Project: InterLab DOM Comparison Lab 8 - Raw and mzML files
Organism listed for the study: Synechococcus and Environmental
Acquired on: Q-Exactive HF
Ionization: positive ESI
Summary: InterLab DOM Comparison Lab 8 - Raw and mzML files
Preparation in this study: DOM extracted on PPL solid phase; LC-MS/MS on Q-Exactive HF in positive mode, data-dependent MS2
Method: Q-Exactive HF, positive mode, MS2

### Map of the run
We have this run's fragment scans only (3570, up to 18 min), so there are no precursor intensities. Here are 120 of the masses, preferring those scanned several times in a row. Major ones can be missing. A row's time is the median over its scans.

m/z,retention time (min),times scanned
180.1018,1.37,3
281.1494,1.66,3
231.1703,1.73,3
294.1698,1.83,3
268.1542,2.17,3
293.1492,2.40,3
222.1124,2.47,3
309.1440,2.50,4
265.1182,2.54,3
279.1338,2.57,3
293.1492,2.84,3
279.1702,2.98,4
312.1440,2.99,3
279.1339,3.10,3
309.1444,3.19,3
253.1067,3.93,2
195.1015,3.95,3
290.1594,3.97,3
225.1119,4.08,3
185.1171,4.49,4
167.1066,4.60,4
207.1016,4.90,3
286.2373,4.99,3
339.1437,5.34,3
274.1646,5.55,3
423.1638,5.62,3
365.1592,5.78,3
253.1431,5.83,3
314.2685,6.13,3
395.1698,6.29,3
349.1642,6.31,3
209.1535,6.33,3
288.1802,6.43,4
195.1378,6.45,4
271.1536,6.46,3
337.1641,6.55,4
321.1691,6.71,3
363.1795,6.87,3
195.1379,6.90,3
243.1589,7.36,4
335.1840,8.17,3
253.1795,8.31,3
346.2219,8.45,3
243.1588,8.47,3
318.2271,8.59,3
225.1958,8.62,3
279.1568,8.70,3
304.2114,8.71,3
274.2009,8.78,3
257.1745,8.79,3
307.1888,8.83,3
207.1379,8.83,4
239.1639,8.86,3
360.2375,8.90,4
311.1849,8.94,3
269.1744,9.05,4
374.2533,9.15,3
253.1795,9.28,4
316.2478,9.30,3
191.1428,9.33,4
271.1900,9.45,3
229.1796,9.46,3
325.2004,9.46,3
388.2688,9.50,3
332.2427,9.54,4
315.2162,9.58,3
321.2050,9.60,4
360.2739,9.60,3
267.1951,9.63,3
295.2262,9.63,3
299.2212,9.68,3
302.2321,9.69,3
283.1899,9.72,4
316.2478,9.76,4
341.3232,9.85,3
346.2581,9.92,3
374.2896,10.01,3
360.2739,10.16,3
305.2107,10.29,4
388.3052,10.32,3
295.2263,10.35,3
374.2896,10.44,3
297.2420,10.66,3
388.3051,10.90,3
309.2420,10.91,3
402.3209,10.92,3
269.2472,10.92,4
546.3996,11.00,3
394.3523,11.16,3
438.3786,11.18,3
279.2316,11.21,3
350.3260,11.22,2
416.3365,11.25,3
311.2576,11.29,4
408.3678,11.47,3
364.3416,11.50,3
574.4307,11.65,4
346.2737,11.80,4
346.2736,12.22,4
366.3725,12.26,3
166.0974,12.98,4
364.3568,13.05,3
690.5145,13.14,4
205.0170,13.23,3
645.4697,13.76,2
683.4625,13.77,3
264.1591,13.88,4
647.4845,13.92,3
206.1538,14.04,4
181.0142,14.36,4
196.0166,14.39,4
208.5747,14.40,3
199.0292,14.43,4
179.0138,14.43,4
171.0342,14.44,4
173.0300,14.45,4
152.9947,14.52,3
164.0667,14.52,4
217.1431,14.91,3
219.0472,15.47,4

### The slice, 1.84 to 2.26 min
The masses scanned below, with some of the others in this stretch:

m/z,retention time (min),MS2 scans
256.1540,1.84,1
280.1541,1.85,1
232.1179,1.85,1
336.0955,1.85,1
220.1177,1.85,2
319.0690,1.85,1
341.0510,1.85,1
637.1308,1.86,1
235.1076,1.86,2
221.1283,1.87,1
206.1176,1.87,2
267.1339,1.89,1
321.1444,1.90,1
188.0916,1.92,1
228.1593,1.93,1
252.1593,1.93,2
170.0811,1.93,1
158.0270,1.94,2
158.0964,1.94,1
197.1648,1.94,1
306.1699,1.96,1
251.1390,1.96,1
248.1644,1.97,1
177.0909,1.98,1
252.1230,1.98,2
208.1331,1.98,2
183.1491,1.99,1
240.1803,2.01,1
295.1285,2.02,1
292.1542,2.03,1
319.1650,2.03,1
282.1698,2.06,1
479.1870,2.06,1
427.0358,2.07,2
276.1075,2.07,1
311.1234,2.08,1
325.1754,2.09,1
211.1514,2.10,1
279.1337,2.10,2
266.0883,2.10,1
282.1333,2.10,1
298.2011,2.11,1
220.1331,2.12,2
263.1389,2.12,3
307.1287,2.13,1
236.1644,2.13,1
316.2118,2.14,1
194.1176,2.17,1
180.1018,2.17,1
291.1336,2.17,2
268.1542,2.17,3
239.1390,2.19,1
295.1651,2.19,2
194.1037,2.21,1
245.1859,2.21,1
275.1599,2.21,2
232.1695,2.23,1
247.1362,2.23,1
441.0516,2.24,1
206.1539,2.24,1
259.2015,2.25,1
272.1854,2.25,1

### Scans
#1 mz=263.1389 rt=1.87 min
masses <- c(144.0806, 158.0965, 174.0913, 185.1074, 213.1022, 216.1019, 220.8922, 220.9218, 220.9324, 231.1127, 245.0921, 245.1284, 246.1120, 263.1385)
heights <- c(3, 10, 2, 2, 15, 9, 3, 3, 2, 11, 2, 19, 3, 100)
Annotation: Composition C14H19N2O3+; not identified further. Estimated probability 1.00.
Fragment ions: 144.0806 C10H10N+; 158.0965 C11H12N+; 174.0913 C11H12NO+ (C3H7NO2 lost); 185.1074 C12H13N2+ (C2H6O3 lost); 213.1022 C13H13N2O+; 216.1019 C13H14NO2+ (CH5NO lost); 231.1127 C13H15N2O2+ (CH4O lost); 245.1284 C14H17N2O2+ (H2O lost); 246.1120 C14H16NO3+ (NH3 lost); 263.1385 precursor

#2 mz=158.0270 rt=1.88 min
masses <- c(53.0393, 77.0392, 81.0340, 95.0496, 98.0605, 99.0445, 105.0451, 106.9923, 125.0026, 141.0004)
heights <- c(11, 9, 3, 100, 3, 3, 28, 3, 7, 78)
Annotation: C6H7NO2S, seen as [M+H]+. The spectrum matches Benzenesulfonamide, N=S(=O)(O)c1ccccc1 (MSI level 2).
Fragment ions: 53.0393 C4H5+; 77.0392 C6H5+ phenyl; 81.0340 C5H5O+ (CH3NOS lost); 95.0496 C6H7O+ (HNOS lost); 141.0004 C6H5O2S+ (NH3 lost)

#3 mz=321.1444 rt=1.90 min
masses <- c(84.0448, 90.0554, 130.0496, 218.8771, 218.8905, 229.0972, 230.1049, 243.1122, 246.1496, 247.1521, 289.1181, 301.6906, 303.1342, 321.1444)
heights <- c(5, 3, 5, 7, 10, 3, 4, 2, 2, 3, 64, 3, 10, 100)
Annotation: Best ion formula, uncertain: C16H21N2O5+. Estimated probability 0.64.
Fragment ions: 84.0448 C4H6NO+; 90.0554 C3H8NO2+; 130.0496 C5H8NO3+; 229.0972 C13H13N2O2+ (C3H8O3 lost); 289.1181 C15H17N2O4+ (CH4O lost); 303.1342 C16H19N2O4+ (H2O lost); 321.1444 precursor

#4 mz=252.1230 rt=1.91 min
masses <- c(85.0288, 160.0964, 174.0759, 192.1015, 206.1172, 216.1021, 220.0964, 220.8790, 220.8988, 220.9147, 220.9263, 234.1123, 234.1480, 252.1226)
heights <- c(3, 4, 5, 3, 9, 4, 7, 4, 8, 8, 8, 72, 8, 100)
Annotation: Likely formula C13H17NO4 ([M+H]+, ion C13H18NO4+). Estimated probability 0.90.
Fragment ions: 85.0288 C4H5O2+; 160.0964 C7H14NO3+ (C6H4O lost); 174.0759 C7H12NO4+ (C6H6 lost); 192.1015 C11H14NO2+ (C2H4O2 lost); 206.1172 C12H16NO2+ (CH2O2 lost); 216.1021 C13H14NO2+ (2 H2O lost); 220.0964 C12H14NO3+ (CH4O lost); 234.1123 C13H16NO3+ (H2O lost); 252.1226 precursor

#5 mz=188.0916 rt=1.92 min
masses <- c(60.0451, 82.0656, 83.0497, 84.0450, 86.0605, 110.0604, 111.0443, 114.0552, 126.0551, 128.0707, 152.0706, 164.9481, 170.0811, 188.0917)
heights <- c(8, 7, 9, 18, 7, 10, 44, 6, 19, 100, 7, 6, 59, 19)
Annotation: Composition C8H14NO4+; not identified further. Estimated probability 1.00. Likely class: Organooxygen compounds. Possibly formed in the source.
Fragment ions: 60.0451 C2H6NO+; 82.0656 C5H8N+; 83.0497 C5H7O+; 84.0450 C4H6NO+; 86.0605 C4H8NO+; 110.0604 C6H8NO+ (C2H6O3 lost); 111.0443 C6H7O2+ (C2H7NO2 lost); 114.0552 C5H8NO2+ (C3H6O2 lost); 126.0551 C6H8NO2+ (C2H6O2 lost); 128.0707 C6H10NO2+ (C2H4O2 lost); 152.0706 C8H10NO2+ (2 H2O lost); 170.0811 C8H12NO3+ (H2O lost); 188.0917 precursor

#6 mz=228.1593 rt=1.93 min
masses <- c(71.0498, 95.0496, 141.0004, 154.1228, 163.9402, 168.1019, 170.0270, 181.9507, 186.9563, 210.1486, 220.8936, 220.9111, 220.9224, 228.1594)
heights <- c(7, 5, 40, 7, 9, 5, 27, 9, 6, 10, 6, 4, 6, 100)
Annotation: Likely formula C12H21NO3 ([M+H]+, ion C12H22NO3+).

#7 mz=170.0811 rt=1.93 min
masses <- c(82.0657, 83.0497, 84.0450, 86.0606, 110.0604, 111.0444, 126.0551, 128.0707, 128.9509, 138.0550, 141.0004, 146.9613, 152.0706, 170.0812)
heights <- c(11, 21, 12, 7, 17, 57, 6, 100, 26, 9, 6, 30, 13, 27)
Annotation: Composition C8H12NO3+; not identified further. Possibly formed in the source. Estimated probability 1.00.
Fragment ions: 82.0657 C5H8N+ (C3H4O3 lost); 83.0497 C5H7O+ (C3H5NO2 lost); 84.0450 C4H6NO+ (C4H6O2 lost); 86.0606 C4H8NO+ (C4H4O2 lost); 110.0604 C6H8NO+ (C2H4O2 lost); 111.0444 C6H7O2+ (C2H5NO lost); 126.0551 C6H8NO2+ (C2H4O lost); 128.0707 C6H10NO2+ (C2H2O lost); 138.0550 C7H8NO2+ (CH4O lost); 152.0706 C8H10NO2+ (H2O lost); 170.0812 precursor

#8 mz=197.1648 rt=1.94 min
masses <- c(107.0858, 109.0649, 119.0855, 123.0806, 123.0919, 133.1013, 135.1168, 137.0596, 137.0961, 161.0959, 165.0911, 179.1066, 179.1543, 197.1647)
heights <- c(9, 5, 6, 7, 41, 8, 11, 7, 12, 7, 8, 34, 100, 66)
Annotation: Composition C11H21N2O+; not identified further. Estimated probability 1.00.
Fragment ions: 107.0858 C8H11+ (C3H10N2O lost); 109.0649 C7H9O+ (C4H12N2 lost); 119.0855 C9H11+; 123.0806 C8H11O+ (C3H10N2 lost); 123.0919 C7H11N2+ (C4H10O lost); 133.1013 C10H13+; 135.1168 C10H15+ (CH6N2O lost); 137.0961 C9H13O+ (C2H8N2 lost); 179.1543 C11H19N2+ (H2O lost); 197.1647 precursor

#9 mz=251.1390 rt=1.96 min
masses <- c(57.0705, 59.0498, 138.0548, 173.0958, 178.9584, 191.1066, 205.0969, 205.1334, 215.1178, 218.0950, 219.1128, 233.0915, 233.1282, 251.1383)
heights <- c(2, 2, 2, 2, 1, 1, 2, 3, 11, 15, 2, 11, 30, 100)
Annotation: Composition C13H19N2O3+; not identified further. Estimated probability 0.97.
Fragment ions: 57.0705 C4H9+; 59.0498 C3H7O+; 138.0548 C7H8NO2+; 173.0958 C12H13O+ (CH6N2O2 lost); 191.1066 C12H15O2+ (CH4N2O lost); 205.0969 C11H13N2O2+ (C2H6O lost); 205.1334 C12H17N2O+ (CH2O2 lost); 215.1178 C13H15N2O+ (2 H2O lost); 218.0950 C13H14O3+•; 219.1128 C12H15N2O2+ (CH4O lost); 233.1282 C13H17N2O2+ (H2O lost); 251.1383 precursor

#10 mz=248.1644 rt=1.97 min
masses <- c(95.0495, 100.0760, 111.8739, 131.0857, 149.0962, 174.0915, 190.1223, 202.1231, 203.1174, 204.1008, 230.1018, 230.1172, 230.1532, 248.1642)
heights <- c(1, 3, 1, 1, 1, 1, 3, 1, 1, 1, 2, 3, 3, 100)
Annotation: Likely formula C15H21NO2 ([M+H]+, ion C15H22NO2+).

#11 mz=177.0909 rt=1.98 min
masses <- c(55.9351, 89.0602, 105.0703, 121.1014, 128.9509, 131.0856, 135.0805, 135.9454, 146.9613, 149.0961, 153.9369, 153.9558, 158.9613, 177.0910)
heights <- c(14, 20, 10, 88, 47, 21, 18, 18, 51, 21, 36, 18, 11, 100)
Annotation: Best ion formula, uncertain: C11H13O2+.

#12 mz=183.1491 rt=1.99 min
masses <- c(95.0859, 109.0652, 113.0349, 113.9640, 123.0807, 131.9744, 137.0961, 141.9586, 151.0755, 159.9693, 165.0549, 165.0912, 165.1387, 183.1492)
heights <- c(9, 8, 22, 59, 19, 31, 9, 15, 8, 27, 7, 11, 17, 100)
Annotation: Best ion formula, uncertain: C10H19N2O+. The call may need more than this one scan.

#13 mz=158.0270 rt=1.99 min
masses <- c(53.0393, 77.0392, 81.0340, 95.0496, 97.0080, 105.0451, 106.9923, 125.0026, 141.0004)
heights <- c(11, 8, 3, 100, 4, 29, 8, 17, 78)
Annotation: [M+H]+, C6H7NO2S, N=S(=O)(O)c1ccccc1, Benzenesulfonamide [level 2] Regioisomers cannot be ruled out by MS2.
Fragment ions: 53.0393 C4H5+; 77.0392 C6H5+ phenyl; 81.0340 C5H5O+ (CH3NOS lost); 95.0496 C6H7O+ (HNOS lost); 141.0004 C6H5O2S+ (NH3 lost)

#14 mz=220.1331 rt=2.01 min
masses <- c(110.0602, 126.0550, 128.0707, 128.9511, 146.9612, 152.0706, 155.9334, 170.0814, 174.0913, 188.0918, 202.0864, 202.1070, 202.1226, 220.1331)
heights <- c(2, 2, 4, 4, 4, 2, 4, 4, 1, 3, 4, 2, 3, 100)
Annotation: Best ion formula, uncertain: C13H18NO2+.

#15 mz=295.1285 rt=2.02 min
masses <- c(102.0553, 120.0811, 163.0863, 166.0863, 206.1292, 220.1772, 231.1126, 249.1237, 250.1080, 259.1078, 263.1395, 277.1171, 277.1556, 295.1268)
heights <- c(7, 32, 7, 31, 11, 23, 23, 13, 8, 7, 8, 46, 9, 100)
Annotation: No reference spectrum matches. No formula scored well. Precursor loses CH3NO to 250.1080, CH2O2 to 249.1237, CH2O2 + H2O to 231.1126, C5H7NO3 to 166.0863. Low-mass fragments fit 163.0863 C9H11N2O+, 120.0811 C8H10N+, 102.0553 C4H8NO2+.

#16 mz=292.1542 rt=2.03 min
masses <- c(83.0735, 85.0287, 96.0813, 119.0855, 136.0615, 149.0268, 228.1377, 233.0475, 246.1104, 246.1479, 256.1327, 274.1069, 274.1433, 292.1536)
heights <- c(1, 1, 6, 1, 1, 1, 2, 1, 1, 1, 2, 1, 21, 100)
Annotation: Likely formula C16H21NO4 ([M+H]+, ion C16H22NO4+). Estimated probability 0.94.
Chance of each structure for C16H21NO4 [M+H]+: O=C1CC2CC3C(=O)C4(O)N5CCCC13C4(C2)C(O)CC5, p=0.19; O=C1C=C2C(O)(CCCN3CCC4=CCC(O)CC423)CO1, p=0.12; other, p=0.69
Fragment ions: 85.0287 C4H5O2+; 96.0813 C6H10N+; 136.0615 C4H10NO4+; 228.1377 C15H18NO+ (CH2O2 + H2O lost); 256.1327 C16H18NO2+ (2 H2O lost); 274.1433 C16H20NO3+ (H2O lost); 292.1536 precursor

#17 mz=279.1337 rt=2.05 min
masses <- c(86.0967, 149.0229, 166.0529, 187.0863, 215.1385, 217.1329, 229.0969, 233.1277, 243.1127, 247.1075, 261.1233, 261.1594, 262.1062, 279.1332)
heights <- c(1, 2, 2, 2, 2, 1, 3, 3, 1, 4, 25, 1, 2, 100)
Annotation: Composition C14H19N2O4+; not identified further. Estimated probability 0.91.
Fragment ions: 86.0967 C5H12N+; 149.0229 C8H5O3+; 187.0863 C11H11N2O+ (C3H8O3 lost); 217.1329 C13H17N2O+ (CH2O3 lost); 229.0969 C13H13N2O2+; 243.1127 C14H15N2O2+ (2 H2O lost); 247.1075 C13H15N2O3+ (CH4O lost); 261.1233 C14H17N2O3+ (H2O lost); 279.1332 precursor

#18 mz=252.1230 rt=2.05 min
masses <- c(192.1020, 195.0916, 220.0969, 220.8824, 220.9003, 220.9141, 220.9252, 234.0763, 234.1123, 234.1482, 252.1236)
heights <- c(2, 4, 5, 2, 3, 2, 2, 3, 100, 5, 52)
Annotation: Likely formula C13H17NO4 ([M+H]+, ion C13H18NO4+). Estimated probability 0.92.
Fragment ions: 220.0969 C12H14NO3+ (CH4O lost); 234.1123 C13H16NO3+ (H2O lost); 252.1236 precursor

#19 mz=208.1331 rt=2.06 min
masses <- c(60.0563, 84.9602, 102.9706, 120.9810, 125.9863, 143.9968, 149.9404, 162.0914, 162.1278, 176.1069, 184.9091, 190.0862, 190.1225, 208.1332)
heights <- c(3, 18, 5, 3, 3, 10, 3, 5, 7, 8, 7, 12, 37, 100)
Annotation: Composition C12H18NO2+; not identified further. Estimated probability 0.94.
Fragment ions: 162.0914 C10H12NO+ (C2H6O lost); 162.1278 C11H16N+ (CH2O2 lost); 176.1069 C11H14NO+ (CH4O lost); 190.1225 C12H16NO+ (H2O lost); 208.1332 precursor

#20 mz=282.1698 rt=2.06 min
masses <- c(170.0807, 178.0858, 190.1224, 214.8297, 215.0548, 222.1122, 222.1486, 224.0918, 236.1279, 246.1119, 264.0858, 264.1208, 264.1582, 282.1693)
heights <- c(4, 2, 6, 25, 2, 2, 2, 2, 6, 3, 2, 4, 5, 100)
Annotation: Likely formula C15H23NO4 ([M+H]+, ion C15H24NO4+).

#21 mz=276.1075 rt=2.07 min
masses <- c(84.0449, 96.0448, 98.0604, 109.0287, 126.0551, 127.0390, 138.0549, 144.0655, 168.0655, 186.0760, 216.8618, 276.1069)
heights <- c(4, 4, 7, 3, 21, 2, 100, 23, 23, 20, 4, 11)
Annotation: Likely N-Acetylmuramic Acid, CC(=O)NC1C(O)OC(CO)C(O)C1OC(C)C(=O)O (C11H19NO8, [M+H-H2O]+). Estimated probability 0.77. Likely class: Organooxygen compounds.
Chance of each structure: N-Acetylmuramic Acid, CC(=O)NC1C(O)OC(CO)C(O)C1OC(C)C(=O)O as [M+H-H2O]+, p=0.77; CC(O)=NC1C2OCC(O2)C(O)C1OC(C)C(=O)O as [M+H]+, p=0.13; other, p=0.10
Fragment ions: 98.0604 C5H8NO+; 126.0551 C6H8NO2+; 138.0549 C7H8NO2+; 144.0655 C6H10NO3+; 168.0655 C8H10NO3+; 186.0760 C8H12NO4+ (C3H6O3 lost); 276.1069 precursor

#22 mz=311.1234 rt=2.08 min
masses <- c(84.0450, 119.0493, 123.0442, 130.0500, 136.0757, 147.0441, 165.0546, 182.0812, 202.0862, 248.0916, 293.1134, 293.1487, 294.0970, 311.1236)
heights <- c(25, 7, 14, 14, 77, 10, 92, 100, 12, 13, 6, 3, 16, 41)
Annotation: [M+H]+, C14H18N2O6, O=C(O)C(Cc1ccc(O)cc1)N=C(O)CCC(N)C(=O)O, Glutamyltyrosine [level 2]. Class: Carboxylic acids and derivatives.
Fragment ions: 84.0450 C4H6NO+; 119.0493 C8H7O+; 123.0442 C7H7O2+; 130.0500 C5H8NO3+; 136.0757 C8H10NO+ tyrosine immonium; 147.0441 C9H7O2+; 165.0546 C9H9O3+ (*C(Cc1ccc(O)cc1)C(=O)O); 182.0812 C9H12NO3+; 202.0862 C12H12NO2+; 248.0916 C13H14NO4+ (CH5NO2 lost); 294.0970 C14H16NO6+ (NH3 lost); 311.1236 precursor

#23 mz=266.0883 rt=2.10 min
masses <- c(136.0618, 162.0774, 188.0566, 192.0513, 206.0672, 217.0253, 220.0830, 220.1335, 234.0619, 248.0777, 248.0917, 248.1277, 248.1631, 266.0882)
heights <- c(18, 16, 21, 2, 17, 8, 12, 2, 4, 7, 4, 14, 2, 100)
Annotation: Likely formula C10H11N5O4 ([M+H]+, ion C10H12N5O4+). Estimated probability 0.87. Likely class: Carboxylic acids and derivatives.
Fragment ions: 136.0618 C5H6N5+; 162.0774 C7H8N5+; 188.0566 C8H6N5O+ (C2H6O3 lost); 192.0513 C7H6N5O2+ (C3H6O2 lost); 206.0672 C8H8N5O2+ (C2H4O2 lost); 220.0830 C9H10N5O2+ (CH2O2 lost); 234.0619 C9H8N5O3+ (CH4O lost); 248.0777 C10H10N5O3+ (H2O lost); 266.0882 precursor

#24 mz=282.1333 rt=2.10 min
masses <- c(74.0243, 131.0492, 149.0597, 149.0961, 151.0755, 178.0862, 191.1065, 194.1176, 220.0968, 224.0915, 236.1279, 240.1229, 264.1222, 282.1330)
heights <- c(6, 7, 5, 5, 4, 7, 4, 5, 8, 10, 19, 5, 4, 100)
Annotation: Likely formula C14H19NO5 ([M+H]+, ion C14H20NO5+). Estimated probability 0.97. Likely class: Carboxylic acids and derivatives.
Chance of each structure for C14H19NO5 [M+H]+: CC(=O)CC(C)NC(Cc1ccc(O)c(O)c1)C(=O)O, p=0.10; other, p=0.90
Fragment ions: 74.0243 C2H4NO2+; 131.0492 C9H7O+; 149.0597 C9H9O2+; 149.0961 C10H13O+; 151.0755 C9H11O2+; 178.0862 C10H12NO2+; 191.1065 C12H15O2+ (C2H5NO3 lost); 194.1176 C11H16NO2+ (C3H4O3 lost); 220.0968 C12H14NO3+ (C2H6O2 lost); 224.0915 C11H14NO4+ (C3H6O lost); 236.1279 C13H18NO3+ (CH2O2 lost); 240.1229 C12H18NO4+ (C2H2O lost); 282.1330 precursor

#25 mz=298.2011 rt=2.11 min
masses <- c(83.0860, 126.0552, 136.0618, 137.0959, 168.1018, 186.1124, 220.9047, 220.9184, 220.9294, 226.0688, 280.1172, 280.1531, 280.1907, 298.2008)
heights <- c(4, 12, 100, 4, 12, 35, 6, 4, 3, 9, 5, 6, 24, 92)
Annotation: Composition C16H28NO4+; not identified further.

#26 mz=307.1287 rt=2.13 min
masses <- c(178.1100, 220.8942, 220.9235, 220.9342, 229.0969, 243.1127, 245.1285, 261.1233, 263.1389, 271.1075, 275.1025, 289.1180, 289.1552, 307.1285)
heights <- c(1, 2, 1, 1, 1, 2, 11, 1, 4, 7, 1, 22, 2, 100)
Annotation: Composition C15H19N2O5+; not identified further. Estimated probability 0.99.
Fragment ions: 229.0969 C13H13N2O2+ (C2H6O3 lost); 243.1127 C14H15N2O2+ (CH2O2 + H2O lost); 245.1285 C14H17N2O2+ (CH2O3 lost); 261.1233 C14H17N2O3+ (CH2O2 lost); 263.1389 C14H19N2O3+ (CO2 lost); 271.1075 C15H15N2O3+ (2 H2O lost); 275.1025 C14H15N2O4+ (CH4O lost); 289.1180 C15H17N2O4+ (H2O lost); 307.1285 precursor

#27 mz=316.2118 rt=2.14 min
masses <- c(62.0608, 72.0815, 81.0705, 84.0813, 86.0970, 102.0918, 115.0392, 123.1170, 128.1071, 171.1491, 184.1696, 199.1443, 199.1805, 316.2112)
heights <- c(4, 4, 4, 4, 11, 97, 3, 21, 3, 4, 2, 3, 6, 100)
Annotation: Likely formula C16H29NO5 ([M+H]+, ion C16H30NO5+). Estimated probability 0.96. Likely class: Fatty Acyls.
Chance of each structure for C16H29NO5 [M+H]+: COC(=O)CCC(=O)OCCN1C(C)(C)CC(O)CC1(C)C, p=0.10; CC1(C)CC(OC(=O)CCCC(=O)O)CC(C)(C)N1CCO (in silico), p=0.04; COC(=O)CCC(=O)OC1CC(C)(C)N(CCO)C(C)(C)C1 (in silico), p=0.04; other, p=0.82
Fragment ions: 72.0815 C4H10N+; 81.0705 C6H9+; 86.0970 C5H12N+; 102.0918 C5H12NO+; 123.1170 C9H15+; 316.2112 precursor

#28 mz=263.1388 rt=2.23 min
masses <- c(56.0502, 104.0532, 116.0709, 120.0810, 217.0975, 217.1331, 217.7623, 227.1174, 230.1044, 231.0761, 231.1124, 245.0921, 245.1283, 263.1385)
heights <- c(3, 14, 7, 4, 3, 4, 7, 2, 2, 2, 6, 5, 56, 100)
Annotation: Likely formula C14H18N2O3 ([M+H]+, ion C14H19N2O3+). Estimated probability 0.72.
Fragment ions: 56.0502 C3H6N+; 116.0709 C5H10NO2+; 120.0810 C8H10N+; 217.0975 C12H13N2O2+ (C2H6O lost); 217.1331 C13H17N2O+ (CH2O2 lost); 231.1124 C13H15N2O2+ (CH4O lost); 245.1283 C14H17N2O2+ (H2O lost); 263.1385 precursor

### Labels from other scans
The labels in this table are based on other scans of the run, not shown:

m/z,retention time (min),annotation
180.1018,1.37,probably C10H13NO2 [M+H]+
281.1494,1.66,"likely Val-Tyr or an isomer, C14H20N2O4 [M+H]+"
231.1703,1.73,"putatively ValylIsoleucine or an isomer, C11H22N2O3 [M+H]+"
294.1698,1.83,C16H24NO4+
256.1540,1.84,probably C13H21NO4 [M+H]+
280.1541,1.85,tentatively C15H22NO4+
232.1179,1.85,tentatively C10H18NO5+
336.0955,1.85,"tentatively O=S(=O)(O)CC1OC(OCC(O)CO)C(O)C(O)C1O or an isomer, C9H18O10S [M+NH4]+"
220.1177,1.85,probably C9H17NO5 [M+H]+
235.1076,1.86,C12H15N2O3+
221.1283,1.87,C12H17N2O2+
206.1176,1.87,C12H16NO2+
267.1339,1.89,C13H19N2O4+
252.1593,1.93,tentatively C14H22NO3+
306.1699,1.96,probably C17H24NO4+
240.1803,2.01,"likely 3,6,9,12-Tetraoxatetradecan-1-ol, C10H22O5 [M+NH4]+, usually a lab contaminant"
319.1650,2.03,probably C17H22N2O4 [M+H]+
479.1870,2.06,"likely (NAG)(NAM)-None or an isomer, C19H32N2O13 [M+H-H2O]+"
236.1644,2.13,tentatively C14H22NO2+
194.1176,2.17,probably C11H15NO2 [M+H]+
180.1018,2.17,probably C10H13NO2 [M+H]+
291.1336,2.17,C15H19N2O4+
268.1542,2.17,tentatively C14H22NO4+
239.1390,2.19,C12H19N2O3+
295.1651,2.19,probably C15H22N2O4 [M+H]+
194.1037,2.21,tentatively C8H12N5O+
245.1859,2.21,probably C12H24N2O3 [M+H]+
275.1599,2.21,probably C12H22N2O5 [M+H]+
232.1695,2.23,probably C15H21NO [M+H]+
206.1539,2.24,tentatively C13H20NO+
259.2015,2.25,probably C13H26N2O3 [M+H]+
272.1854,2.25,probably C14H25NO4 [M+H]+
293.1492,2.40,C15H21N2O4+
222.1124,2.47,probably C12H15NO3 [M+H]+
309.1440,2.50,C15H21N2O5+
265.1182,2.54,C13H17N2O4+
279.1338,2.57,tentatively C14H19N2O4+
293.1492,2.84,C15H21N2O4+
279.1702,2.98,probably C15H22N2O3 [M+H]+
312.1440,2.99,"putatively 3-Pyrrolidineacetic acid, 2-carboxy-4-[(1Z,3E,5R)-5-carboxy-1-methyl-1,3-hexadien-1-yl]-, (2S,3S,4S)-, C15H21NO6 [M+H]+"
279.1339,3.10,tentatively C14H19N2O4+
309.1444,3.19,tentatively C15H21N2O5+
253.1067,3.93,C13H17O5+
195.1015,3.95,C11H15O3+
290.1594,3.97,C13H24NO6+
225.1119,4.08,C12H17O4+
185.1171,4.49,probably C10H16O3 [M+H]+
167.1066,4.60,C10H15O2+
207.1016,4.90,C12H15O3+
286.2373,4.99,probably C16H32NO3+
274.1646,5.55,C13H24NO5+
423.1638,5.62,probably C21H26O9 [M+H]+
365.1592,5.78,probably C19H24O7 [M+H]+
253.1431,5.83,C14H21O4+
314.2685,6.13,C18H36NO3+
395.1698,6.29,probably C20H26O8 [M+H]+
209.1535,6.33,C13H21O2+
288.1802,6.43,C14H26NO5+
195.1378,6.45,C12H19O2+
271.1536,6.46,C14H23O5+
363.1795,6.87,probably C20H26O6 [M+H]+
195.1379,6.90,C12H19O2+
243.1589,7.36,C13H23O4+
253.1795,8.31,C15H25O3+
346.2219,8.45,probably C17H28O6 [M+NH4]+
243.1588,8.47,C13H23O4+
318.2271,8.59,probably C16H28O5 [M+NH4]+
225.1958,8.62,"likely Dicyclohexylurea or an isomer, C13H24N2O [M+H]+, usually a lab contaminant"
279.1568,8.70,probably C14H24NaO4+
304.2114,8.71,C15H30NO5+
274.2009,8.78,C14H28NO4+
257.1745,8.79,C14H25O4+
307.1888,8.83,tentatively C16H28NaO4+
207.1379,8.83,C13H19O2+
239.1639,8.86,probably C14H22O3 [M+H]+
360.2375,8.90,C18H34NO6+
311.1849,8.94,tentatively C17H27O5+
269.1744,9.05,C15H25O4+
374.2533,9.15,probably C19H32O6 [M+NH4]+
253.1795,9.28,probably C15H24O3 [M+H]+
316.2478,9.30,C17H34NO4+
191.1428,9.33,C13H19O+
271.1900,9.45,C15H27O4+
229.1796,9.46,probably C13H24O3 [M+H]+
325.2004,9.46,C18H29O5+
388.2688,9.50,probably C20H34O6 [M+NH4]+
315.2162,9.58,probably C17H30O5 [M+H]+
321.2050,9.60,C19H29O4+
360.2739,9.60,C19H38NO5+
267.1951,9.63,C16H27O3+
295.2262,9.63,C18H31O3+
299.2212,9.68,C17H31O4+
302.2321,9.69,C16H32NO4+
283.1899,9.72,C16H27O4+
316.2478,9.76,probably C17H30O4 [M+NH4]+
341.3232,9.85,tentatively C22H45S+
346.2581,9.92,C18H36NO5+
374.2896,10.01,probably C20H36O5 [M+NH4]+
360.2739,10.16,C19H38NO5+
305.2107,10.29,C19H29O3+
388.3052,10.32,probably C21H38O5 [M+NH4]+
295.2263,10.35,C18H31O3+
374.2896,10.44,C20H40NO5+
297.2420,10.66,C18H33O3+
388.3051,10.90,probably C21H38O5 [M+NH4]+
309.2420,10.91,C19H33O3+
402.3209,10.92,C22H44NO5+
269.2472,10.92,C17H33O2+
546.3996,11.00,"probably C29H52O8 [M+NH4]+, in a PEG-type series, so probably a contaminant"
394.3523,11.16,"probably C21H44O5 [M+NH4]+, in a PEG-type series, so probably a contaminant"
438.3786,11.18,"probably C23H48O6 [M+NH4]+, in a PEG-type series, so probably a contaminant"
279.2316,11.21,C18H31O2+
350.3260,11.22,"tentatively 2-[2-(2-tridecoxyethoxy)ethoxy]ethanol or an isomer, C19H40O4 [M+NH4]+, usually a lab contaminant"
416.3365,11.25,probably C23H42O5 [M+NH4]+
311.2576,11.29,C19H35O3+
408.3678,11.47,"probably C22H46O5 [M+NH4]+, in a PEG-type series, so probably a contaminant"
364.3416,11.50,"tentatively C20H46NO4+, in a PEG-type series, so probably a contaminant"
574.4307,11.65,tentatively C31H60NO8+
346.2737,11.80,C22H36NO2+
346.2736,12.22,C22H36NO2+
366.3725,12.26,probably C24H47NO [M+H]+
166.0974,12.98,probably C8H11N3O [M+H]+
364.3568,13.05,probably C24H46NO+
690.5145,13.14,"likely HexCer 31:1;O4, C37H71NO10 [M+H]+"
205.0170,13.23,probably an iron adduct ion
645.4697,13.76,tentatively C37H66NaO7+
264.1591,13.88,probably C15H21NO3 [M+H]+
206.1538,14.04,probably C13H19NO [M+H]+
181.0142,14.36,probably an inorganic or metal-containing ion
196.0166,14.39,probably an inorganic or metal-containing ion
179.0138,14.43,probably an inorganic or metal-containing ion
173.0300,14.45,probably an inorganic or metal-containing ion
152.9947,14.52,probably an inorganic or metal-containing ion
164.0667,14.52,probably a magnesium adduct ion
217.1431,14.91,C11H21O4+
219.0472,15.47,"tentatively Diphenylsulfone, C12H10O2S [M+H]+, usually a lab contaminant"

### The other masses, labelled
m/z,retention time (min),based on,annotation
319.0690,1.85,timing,probably [M+H]+ of the molecule that gives 336.0955 (tentatively O=S(=O)(O)CC1OC(OCC(O)CO)C(O)C(O)C1O or an isomer)
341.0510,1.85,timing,probably [M+Na]+ of the molecule that gives 336.0955 (tentatively O=S(=O)(O)CC1OC(OCC(O)CO)C(O)C(O)C1O or an isomer)
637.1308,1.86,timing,probably [2M+H]+ of the molecule that gives 336.0955 (tentatively O=S(=O)(O)CC1OC(OCC(O)CO)C(O)C(O)C1O or an isomer)
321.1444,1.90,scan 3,tentatively C16H21N2O5+
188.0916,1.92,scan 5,C8H14NO4+
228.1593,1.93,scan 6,probably C12H21NO3 [M+H]+
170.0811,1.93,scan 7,C8H12NO3+
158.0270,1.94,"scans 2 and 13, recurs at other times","putatively Benzenesulfonamide, C6H7NO2S [M+H]+ (perhaps background, or a peak's tail)"
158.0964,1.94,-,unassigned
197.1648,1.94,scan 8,C11H21N2O+
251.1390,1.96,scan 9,C13H19N2O3+
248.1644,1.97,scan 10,probably C15H21NO2 [M+H]+
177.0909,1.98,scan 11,tentatively C11H13O2+
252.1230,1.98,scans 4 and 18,probably C13H17NO4 [M+H]+
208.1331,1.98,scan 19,C12H18NO2+
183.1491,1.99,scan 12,tentatively C10H19N2O+
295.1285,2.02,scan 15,unassigned
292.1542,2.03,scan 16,probably C16H21NO4 [M+H]+
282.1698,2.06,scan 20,probably C15H23NO4 [M+H]+
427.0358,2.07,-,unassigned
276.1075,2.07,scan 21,"likely N-Acetylmuramic Acid, C11H19NO8 [M+H-H2O]+"
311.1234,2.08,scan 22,"putatively Glutamyltyrosine, C14H18N2O6 [M+H]+"
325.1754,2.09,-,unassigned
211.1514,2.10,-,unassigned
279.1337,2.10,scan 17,C14H19N2O4+
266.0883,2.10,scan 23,probably C10H11N5O4 [M+H]+
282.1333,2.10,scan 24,probably C14H19NO5 [M+H]+
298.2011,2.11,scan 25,probably C16H28NO4+
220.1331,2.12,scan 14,tentatively C13H18NO2+
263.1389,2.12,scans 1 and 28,probably C14H18N2O3 [M+H]+
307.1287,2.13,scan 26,C15H19N2O5+
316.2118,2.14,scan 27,probably C16H29NO5 [M+H]+
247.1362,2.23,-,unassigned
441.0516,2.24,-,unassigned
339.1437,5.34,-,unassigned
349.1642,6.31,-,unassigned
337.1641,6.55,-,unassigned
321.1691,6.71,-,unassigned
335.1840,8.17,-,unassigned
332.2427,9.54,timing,probably [M+NH4]+ of the molecule that gives 315.2162 (C17H30O5)
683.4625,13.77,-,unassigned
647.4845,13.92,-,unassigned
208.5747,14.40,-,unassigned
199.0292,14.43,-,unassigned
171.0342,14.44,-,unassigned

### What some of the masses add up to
- At 1.85 min, 4 masses probably come from one molecule, tentatively O=S(=O)(O)CC1OC(OCC(O)CO)C(O)C(O)C1O or an isomer (C9H18O10S): 336.0955 [M+NH4]+, 319.0690 [M+H]+, 341.0510 [M+Na]+ and 637.1308 [2M+H]+.
- At 9.58 min, 2 masses probably come from one molecule, C17H30O5: 315.2162 [M+H]+ and 332.2427 [M+NH4]+.